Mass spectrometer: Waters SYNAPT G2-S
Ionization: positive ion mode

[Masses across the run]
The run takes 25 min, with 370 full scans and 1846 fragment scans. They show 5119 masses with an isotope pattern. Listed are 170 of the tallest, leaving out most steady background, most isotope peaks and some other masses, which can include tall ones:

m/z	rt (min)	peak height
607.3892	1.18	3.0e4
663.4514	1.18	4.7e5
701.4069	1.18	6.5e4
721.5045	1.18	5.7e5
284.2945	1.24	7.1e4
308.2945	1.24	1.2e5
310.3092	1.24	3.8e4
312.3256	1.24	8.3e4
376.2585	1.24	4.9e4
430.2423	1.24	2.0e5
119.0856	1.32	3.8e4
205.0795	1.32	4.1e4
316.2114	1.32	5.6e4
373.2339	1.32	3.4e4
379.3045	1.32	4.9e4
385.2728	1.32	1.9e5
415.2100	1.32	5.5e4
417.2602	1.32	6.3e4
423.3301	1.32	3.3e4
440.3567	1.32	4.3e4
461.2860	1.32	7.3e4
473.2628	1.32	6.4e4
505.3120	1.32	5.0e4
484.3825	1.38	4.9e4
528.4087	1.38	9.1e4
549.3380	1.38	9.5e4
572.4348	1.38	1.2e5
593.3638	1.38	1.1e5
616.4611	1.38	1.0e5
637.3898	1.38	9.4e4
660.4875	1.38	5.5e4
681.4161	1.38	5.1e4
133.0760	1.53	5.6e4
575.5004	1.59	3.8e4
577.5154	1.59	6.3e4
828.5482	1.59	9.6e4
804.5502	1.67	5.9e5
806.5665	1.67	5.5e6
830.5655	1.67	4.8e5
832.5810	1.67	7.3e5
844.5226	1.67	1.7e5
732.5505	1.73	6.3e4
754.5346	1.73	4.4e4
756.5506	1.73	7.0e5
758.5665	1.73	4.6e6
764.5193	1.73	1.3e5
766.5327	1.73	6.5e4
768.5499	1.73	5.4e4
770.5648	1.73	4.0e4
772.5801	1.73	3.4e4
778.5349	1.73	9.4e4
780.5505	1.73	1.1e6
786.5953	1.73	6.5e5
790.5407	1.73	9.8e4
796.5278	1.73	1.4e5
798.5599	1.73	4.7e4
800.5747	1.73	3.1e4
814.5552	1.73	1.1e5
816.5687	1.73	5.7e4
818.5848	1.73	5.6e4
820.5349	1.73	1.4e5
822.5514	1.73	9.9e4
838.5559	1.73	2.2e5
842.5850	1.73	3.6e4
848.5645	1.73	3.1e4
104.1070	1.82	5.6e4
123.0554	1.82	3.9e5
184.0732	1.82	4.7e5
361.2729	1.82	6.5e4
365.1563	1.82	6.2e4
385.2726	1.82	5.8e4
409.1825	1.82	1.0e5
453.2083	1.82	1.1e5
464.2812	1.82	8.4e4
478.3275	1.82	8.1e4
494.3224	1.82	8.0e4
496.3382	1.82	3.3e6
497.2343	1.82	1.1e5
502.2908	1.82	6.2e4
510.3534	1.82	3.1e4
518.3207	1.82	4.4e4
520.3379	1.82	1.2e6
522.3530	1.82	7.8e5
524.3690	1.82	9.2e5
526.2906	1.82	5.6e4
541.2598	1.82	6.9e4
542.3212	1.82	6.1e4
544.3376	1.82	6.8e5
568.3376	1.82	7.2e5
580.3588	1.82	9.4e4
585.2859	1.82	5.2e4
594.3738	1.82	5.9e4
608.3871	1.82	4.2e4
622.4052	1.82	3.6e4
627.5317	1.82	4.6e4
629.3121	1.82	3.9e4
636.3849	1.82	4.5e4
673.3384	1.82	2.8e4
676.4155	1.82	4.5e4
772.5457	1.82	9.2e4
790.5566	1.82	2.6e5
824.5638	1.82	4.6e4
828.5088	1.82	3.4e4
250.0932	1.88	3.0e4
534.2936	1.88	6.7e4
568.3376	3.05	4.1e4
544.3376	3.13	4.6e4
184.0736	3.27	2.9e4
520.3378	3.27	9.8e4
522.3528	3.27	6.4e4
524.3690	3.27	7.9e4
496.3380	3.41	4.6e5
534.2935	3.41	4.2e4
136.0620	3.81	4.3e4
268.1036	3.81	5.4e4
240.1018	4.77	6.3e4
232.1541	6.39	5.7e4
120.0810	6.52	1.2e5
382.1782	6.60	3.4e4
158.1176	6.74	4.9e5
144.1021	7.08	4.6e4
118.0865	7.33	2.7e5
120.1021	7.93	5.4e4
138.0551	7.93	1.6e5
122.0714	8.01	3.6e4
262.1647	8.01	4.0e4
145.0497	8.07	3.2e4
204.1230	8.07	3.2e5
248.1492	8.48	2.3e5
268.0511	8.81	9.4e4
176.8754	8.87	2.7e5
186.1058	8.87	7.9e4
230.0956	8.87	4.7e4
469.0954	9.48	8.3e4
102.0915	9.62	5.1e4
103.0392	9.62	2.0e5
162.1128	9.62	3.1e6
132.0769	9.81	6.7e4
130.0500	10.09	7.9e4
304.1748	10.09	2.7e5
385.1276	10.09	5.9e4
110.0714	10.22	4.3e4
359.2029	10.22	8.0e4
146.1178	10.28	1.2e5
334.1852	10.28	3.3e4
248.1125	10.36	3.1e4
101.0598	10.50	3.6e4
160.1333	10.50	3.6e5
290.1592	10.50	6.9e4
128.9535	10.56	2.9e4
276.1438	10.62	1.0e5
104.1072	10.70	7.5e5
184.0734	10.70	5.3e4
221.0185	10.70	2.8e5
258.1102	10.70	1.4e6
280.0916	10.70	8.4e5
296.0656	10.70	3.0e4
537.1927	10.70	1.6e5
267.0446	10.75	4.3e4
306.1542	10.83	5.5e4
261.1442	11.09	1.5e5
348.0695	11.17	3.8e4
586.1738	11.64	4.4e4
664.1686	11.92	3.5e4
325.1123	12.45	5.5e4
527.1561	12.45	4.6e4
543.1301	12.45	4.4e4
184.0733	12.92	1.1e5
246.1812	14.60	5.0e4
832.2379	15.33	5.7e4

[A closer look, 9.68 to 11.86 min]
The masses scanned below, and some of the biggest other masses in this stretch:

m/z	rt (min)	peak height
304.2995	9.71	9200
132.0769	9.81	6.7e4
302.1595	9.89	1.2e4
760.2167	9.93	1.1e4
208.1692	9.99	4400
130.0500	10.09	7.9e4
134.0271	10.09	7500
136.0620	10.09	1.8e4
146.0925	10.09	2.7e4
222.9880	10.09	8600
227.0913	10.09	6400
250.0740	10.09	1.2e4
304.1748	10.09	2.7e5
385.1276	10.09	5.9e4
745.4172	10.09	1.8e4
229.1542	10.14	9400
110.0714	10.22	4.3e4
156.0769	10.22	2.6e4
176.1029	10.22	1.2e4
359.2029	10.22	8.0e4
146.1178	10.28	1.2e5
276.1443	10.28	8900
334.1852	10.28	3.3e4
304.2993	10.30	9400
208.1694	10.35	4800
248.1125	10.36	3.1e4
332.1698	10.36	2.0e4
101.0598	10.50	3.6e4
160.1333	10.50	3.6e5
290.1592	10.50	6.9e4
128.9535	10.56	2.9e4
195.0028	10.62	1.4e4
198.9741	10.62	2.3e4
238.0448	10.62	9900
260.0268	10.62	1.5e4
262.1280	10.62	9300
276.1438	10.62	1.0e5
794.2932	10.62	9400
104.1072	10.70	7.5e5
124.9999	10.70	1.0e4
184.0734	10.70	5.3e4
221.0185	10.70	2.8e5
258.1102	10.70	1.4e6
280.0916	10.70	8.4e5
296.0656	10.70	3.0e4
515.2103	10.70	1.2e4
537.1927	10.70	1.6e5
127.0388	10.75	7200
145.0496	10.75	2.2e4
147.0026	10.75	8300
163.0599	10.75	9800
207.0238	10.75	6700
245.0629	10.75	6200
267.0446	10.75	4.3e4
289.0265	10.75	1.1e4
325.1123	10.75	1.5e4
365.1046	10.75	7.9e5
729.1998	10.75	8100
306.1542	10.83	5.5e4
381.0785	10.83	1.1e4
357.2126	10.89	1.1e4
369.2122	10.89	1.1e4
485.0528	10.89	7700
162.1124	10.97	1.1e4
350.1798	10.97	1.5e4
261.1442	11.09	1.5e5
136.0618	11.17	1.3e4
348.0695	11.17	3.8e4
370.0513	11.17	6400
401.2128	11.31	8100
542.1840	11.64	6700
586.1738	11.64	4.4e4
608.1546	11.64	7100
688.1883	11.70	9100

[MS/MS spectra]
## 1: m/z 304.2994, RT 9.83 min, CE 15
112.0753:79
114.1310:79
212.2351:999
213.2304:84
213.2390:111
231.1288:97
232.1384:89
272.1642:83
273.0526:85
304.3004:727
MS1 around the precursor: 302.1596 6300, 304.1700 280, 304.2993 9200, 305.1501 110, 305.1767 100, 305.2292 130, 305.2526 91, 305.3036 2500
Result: Ion formula probably C21H38N+. Some main peaks are unassigned, so the spectrum may be mixed.

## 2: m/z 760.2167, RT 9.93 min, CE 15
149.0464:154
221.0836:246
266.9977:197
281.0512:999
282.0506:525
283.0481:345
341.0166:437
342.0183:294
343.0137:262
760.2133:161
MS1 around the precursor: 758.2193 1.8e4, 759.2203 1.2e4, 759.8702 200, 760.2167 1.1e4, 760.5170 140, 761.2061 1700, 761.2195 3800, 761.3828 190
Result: Likely siloxane background ion. Estimated probability 0.95.

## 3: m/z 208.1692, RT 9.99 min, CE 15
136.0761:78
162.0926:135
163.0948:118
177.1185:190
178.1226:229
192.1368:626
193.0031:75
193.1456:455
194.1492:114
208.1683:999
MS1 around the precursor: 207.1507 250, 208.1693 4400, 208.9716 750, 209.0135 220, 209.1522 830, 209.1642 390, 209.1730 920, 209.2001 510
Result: Ion formula probably C13H22NO+. This scan alone may not settle the call.

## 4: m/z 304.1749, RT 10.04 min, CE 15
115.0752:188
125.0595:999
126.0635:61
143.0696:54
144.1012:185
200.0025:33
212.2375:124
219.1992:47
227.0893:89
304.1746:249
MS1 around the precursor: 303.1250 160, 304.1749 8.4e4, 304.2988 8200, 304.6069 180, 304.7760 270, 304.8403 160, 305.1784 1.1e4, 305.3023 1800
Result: Candidate ion formulas, none certain: C14H26NO6+, score 0.60. Assuming C14H26NO6+: fragments: 144.1012 C7H14NO2+, 143.0696 C7H11O3+, 125.0595 C7H9O2+, 115.0752 C6H11O2+.

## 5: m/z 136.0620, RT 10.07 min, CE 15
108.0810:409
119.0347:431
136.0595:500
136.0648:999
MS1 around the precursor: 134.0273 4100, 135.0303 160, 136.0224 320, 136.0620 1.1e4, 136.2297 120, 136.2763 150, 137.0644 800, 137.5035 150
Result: Composition C5H6N5+; not identified further. This scan alone may not settle the call. Estimated probability 0.98.
Peaks:
- 119.0347 C5H3N4+ (NH3 lost)

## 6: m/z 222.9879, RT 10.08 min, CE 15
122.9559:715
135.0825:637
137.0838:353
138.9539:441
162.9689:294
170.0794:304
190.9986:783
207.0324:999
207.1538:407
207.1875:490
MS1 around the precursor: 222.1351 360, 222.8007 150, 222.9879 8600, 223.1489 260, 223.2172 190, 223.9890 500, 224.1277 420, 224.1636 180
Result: Mass differences fit C2H4O2 to 162.9689.

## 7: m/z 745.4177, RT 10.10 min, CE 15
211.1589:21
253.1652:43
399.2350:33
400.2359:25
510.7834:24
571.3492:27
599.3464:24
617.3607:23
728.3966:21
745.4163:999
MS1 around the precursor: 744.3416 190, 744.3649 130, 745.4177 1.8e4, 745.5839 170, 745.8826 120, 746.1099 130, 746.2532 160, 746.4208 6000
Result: Likely formula C31H56N10O11 ([M+H]+, ion C31H57N10O11+). This scan alone may not settle the call. Estimated probability 0.74.
Peaks:
- 728.3966 C31H54N9O11+ (NH3 lost)
- 745.4163 C31H57N10O11+ (precursor)

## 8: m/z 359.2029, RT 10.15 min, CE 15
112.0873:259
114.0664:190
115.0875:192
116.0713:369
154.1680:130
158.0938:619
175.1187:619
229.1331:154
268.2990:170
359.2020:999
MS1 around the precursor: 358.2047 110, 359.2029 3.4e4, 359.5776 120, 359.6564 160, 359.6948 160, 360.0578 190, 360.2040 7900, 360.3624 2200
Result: Likely formula C14H26N6O5 ([M+H]+, ion C14H27N6O5+). Estimated probability 0.86.
Peaks:
- 112.0873 C5H10N3+
- 114.0664 C4H8N3O+
- 115.0875 C5H11N2O+
- 116.0713 C5H10NO2+
- 175.1187 C6H15N4O2+ (C8H12N2O3 lost)
- 229.1331 C12H15N5+•
- 359.2020 C14H27N6O5+ (precursor)

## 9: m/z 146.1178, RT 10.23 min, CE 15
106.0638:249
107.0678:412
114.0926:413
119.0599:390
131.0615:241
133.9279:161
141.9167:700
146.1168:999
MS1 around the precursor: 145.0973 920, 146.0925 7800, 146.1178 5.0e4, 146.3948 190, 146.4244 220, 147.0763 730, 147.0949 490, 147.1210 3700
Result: Mass differences fit CH4O to 114.0926. Low-mass fragments fit 114.0926 C6H12NO+.

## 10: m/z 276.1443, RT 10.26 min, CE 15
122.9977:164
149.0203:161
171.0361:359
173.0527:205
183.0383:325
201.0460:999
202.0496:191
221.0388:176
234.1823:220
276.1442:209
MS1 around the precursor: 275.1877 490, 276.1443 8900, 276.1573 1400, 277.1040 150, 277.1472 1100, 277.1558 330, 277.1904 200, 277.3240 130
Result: No confident match or formula.

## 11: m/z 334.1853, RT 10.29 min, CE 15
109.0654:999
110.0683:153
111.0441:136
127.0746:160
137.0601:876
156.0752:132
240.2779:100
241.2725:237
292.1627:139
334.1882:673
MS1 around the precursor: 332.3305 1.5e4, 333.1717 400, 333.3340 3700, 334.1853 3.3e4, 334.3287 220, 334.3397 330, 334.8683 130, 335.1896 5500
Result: Candidate ion formulas, none certain: C15H28NO7+, score 0.35.

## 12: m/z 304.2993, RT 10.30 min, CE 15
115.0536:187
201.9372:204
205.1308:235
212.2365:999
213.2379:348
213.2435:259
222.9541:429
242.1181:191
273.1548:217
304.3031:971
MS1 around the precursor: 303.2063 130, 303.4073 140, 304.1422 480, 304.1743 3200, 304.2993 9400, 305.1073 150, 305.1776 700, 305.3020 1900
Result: Unknown.

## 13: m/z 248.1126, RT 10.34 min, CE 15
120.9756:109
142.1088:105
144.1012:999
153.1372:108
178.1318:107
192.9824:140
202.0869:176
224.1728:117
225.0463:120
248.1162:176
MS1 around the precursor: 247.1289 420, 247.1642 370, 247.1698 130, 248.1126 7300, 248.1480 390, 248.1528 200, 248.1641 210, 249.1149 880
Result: Ion formula probably C10H18NO6+. Estimated probability 0.60.
Peaks:
- 144.1012 C7H14NO2+ (C3H4O4 lost)
- 248.1162 C10H18NO6+ (precursor)
Structure candidates for C10H17NO6 [M+H]+, most likely first:
- Malonylcarnitine, C[N+](C)(C)CC(CC(=O)[O-])OC(=O)CC(=O)O (0.20)
- none of these (0.80)

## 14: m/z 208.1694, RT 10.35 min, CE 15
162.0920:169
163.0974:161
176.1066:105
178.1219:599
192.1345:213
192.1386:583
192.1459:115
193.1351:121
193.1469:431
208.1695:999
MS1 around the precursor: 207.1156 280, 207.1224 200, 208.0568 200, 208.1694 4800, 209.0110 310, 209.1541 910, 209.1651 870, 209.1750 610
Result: Ion formula probably C13H22NO+. This scan alone may not settle the call.

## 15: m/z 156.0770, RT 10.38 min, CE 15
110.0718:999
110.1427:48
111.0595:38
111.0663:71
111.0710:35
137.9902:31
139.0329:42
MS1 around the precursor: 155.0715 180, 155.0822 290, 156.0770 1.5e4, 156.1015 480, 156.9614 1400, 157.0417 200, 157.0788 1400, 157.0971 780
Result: Likely histidine, NC(Cc1c[nH]cn1)C(=O)O (C6H9N3O2, [M+H]+). This scan alone may not settle the call. Estimated probability 0.84.
Peaks:
- 110.0718 C5H8N3+ histidine immonium
Structure candidates for C6H9N3O2 [M+H]+, most likely first:
- histidine, NC(Cc1c[nH]cn1)C(=O)O (0.84)
- none of these (0.16)

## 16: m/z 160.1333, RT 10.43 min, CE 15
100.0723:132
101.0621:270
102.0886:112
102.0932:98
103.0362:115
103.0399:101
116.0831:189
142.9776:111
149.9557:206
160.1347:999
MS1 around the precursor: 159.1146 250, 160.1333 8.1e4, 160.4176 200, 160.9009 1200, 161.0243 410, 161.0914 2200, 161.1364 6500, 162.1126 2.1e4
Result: Ion formula probably C8H18NO2+.

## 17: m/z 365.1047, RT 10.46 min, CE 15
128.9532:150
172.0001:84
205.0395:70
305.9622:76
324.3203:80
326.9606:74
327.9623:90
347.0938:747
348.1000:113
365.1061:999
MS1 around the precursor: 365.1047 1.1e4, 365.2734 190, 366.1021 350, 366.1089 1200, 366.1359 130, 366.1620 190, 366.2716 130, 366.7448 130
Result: Ion formula probably C12H22NaO11+. Estimated probability 0.60.
Peaks:
- 172.0001 C6H4O6+•
- 347.0938 C12H20NaO10+ (H2O lost)
- 365.1061 C12H22NaO11+ (precursor)

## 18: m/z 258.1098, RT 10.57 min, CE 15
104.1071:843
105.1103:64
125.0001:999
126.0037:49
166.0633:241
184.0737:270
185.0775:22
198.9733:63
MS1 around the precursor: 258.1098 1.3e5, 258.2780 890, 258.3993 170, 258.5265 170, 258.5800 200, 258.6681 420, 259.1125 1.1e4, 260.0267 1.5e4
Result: Composition C8H21NO6P+; not identified further. Estimated probability 1.00.
Peaks:
- 104.1071 C5H14NO+ (C3H7O5P lost)
- 125.0001 C2H6O4P+ (C6H15NO2 lost)
- 166.0633 C5H13NO3P+ (C3H8O3 lost)
- 184.0737 C5H15NO4P+ (C3H6O2 lost)

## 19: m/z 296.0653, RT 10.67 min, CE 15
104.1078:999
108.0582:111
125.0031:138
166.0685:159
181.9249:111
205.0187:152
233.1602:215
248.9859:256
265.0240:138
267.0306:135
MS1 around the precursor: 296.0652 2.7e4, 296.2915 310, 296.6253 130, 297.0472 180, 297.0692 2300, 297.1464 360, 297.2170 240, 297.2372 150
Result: Appears at about the same time as scan 18, and the two masses fit one molecule, C8H20NO6P, as [M+H]+ there and [M+K]+ here. [M+K]+ of C8H20NO6P; best candidate, uncertain: Glycero-3-phosphocholine, C[N+](C)(C)CCOP(=O)([O-])OCC(O)CO. This ion alone may not settle the call. Estimated probability 0.57.
Peaks:
- 104.1078 C5H14NO+ (C3H6KO5P lost)
- 265.0240 C7H15KO6P+ (CH5N lost)

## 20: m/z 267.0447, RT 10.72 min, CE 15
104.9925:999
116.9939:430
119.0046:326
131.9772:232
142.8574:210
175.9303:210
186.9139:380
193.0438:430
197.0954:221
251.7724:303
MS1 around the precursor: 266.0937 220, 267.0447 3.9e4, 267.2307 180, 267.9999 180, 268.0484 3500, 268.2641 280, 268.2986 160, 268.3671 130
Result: Mass differences fit C6H10O5 to 104.9925.

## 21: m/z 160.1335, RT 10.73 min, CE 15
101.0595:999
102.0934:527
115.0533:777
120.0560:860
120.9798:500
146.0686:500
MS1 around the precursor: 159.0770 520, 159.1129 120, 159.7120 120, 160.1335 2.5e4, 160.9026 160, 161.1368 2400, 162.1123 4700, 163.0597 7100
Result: Ion formula probably C8H18NO2+. Some main peaks are unassigned, so the spectrum may be mixed.

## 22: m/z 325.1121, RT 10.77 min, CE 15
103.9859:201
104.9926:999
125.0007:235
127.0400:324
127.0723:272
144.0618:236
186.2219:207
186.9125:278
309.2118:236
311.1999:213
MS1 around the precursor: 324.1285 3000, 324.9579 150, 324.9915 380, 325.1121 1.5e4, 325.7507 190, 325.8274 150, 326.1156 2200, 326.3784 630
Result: Low-mass fragments fit 127.0400 C6H7O3+.

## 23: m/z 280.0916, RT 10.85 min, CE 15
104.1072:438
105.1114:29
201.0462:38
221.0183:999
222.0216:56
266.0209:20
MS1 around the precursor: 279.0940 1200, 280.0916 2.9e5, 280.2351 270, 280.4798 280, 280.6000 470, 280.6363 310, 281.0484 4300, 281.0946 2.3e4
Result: Elutes with scan 19, and the two masses fit one molecule, C8H20NO6P, as [M+K]+ there and [M+Na]+ here. [M+Na]+ of C8H20NO6P: Glycero-3-phosphocholine, C[N+](C)(C)CCOP(=O)([O-])OCC(O)CO. Estimated probability 0.96.
Peaks:
- 104.1072 C5H14NO+ choline
- 221.0183 C5H11NaO6P+ (*CCOP(=O)([O-])OCC(O)CO)
Structure candidates for C8H20NO6P [M+Na]+, most likely first:
- Glycero-3-phosphocholine, C[N+](C)(C)CCOP(=O)([O-])OCC(O)CO (0.96)
- none of these (0.04)

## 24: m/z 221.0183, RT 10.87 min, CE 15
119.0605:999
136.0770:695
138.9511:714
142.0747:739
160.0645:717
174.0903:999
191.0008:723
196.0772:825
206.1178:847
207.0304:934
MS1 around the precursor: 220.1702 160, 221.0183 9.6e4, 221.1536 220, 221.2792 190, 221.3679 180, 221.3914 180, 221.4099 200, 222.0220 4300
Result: Elutes with scan 23, which has this ion among its fragments, so it may be a piece broken off in the ion source. Going by this scan only: Composition C5H11NaO6P+; not identified further. Possibly formed in the source. Some main peaks are unassigned, so the spectrum may be mixed.

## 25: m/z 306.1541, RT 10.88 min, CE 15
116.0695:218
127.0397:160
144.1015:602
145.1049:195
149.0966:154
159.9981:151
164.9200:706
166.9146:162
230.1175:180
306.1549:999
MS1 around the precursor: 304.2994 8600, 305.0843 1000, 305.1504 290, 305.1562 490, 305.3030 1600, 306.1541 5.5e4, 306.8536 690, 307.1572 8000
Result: Composition C13H24NO7+; not identified further. This scan alone may not settle the call.

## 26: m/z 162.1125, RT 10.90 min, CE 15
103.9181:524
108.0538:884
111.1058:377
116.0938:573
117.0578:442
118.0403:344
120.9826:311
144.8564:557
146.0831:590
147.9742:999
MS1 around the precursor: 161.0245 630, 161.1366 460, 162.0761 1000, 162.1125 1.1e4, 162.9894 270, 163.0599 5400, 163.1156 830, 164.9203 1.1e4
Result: Ion formula probably C7H16NO3+. This scan alone may not settle the call. Some main peaks are unassigned, so the spectrum may be mixed.

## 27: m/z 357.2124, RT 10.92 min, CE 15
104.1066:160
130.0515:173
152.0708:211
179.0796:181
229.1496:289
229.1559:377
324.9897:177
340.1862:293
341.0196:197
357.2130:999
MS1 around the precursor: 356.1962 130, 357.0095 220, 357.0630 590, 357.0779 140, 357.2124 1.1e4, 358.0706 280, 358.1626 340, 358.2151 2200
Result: Ion formula probably C16H29N4O5+. This scan alone may not settle the call. Estimated probability 0.78.
Peaks:
- 104.1066 C5H14NO+
- 152.0708 C8H10NO2+
- 229.1559 C11H21N2O3+ (C5H8N2O2 lost)
- 340.1862 C16H26N3O5+ (NH3 lost)
- 357.2130 C16H29N4O5+ (precursor)

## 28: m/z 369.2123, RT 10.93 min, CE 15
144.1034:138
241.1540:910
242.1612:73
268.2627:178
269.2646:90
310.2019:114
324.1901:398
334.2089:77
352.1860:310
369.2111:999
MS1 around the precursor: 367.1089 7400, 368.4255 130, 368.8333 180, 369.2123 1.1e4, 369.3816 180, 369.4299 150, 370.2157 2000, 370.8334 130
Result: Candidate ion formulas, none certain: C17H29N4O5+, score 0.42. Mass differences fit NH3 to 352.1860.

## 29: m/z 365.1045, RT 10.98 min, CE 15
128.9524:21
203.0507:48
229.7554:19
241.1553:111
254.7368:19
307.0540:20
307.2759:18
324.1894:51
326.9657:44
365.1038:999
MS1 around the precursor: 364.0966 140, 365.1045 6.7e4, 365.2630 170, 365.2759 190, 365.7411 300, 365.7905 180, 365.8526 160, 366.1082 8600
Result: Ion formula probably C12H22NaO11+. This scan alone may not settle the call.

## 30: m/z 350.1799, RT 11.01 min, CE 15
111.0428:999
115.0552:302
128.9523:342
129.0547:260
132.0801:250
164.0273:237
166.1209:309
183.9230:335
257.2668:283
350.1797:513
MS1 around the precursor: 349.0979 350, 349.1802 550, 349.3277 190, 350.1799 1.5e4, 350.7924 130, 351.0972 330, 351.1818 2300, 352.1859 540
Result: Ion formula probably C15H28NO8+. This scan alone may not settle the call.

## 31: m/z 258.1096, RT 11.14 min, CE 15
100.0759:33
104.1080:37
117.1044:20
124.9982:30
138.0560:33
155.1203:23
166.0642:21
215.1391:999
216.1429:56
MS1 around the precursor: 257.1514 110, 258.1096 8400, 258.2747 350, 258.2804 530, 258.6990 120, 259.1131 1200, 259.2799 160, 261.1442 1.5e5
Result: This mass peaks at the same time as that of scan 23, and the two masses fit one molecule, C8H20NO6P, as [M+Na]+ there and [M+H]+ here. So this ion is probably C8H21NO6P+.

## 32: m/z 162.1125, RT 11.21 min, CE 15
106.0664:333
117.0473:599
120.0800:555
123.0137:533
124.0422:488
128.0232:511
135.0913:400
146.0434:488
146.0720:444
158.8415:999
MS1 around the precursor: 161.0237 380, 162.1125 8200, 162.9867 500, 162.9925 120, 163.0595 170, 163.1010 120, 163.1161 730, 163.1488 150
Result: Ion formula probably C7H16NO3+. This scan alone may not settle the call. Some main peaks are unassigned, so the spectrum may be mixed.

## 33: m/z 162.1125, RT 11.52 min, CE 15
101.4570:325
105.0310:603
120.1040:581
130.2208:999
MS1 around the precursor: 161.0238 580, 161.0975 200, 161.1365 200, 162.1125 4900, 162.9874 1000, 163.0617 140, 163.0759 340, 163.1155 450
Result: Composition C7H16NO3+; not identified further. This scan alone may not settle the call. Some main peaks are unassigned, so the spectrum may be mixed.

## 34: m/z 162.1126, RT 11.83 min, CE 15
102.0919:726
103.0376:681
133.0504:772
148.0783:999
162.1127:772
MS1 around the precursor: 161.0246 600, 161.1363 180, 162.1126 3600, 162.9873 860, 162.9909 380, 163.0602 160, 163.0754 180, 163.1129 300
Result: Composition C7H16NO3+; not identified further.

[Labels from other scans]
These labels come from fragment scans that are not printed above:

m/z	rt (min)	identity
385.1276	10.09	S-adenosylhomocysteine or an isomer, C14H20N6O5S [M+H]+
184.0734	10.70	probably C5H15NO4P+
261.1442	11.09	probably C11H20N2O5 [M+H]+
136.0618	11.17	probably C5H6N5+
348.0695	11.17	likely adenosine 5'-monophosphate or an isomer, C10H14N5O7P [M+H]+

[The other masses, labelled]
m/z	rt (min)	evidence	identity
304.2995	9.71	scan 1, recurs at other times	tentatively C21H38N+ (the spectrum may be mixed) (perhaps background, or a peak's tail)
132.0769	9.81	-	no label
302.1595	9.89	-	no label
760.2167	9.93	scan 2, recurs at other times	probably a siloxane background ion (perhaps background, or a peak's tail)
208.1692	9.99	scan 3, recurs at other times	tentatively C13H22NO+ (perhaps background, or a peak's tail)
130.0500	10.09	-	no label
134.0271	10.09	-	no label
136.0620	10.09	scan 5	probably C5H6N5+
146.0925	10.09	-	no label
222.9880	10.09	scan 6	no label
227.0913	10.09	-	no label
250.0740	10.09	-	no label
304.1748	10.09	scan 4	no label
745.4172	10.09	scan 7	probably C31H56N10O11 [M+H]+
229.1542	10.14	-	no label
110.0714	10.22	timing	probably an in-source fragment of the molecule that gives 156.0769 (likely histidine)
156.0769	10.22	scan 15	likely histidine, C6H9N3O2 [M+H]+
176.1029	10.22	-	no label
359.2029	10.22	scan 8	probably C14H26N6O5 [M+H]+
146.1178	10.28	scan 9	no label
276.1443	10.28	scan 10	no label
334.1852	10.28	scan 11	no label
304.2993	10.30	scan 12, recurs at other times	no label (perhaps background, or a peak's tail)
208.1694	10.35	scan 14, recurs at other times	tentatively C13H22NO+ (perhaps background, or a peak's tail)
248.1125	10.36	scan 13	tentatively C10H18NO6+
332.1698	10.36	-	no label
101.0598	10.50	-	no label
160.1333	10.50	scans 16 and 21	tentatively C8H18NO2+
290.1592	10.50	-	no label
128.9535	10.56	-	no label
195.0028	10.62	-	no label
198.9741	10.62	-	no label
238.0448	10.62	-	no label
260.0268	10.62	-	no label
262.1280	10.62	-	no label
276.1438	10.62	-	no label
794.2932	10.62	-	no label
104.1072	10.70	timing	probably an in-source fragment of the molecule that gives 280.0916 (Glycero-3-phosphocholine)
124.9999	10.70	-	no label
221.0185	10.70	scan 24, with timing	C5H11NaO6P+, probably an in-source fragment of the molecule that gives 280.0916 (Glycero-3-phosphocholine)
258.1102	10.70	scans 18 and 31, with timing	probably [M+H]+ of the molecule that gives 280.0916 (Glycero-3-phosphocholine)
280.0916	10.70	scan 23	Glycero-3-phosphocholine, C8H20NO6P [M+Na]+
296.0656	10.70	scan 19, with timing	probably [M+K]+ of the molecule that gives 280.0916 (Glycero-3-phosphocholine)
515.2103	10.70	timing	probably [2M+H]+ of the molecule that gives 280.0916 (Glycero-3-phosphocholine)
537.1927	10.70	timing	probably [2M+Na]+ of the molecule that gives 280.0916 (Glycero-3-phosphocholine)
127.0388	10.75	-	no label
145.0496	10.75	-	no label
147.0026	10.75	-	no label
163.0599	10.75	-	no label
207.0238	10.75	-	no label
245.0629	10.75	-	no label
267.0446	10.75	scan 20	no label
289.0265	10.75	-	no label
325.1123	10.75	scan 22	no label
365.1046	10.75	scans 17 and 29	tentatively C12H22NaO11+
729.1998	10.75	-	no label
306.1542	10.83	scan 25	probably C13H24NO7+
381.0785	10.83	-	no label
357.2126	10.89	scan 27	tentatively C16H29N4O5+
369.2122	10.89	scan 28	no label
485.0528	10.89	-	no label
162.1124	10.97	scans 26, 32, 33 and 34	tentatively C7H16NO3+ (the spectrum may be mixed)
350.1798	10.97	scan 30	tentatively C15H28NO8+
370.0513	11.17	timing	probably [M+Na]+ of the molecule that gives 348.0695 (likely adenosine 5'-monophosphate or an isomer)
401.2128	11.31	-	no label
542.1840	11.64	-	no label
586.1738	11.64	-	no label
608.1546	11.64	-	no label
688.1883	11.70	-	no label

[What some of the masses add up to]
- At 10.22 min, 2 masses probably come from one molecule, likely histidine (C6H9N3O2): 156.0769 [M+H]+ and 110.0714 fragment.
- At 10.70 min, 7 masses probably come from one molecule, Glycero-3-phosphocholine (C8H20NO6P): 280.0916 [M+Na]+, 258.1102 [M+H]+, 296.0656 [M+K]+, 515.2103 [2M+H]+, 537.1927 [2M+Na]+, 104.1072 fragment and 221.0185 fragment.
- At 11.17 min, 2 masses probably come from one molecule, likely adenosine 5'-monophosphate or an isomer (C10H14N5O7P): 348.0695 [M+H]+ and 370.0513 [M+Na]+.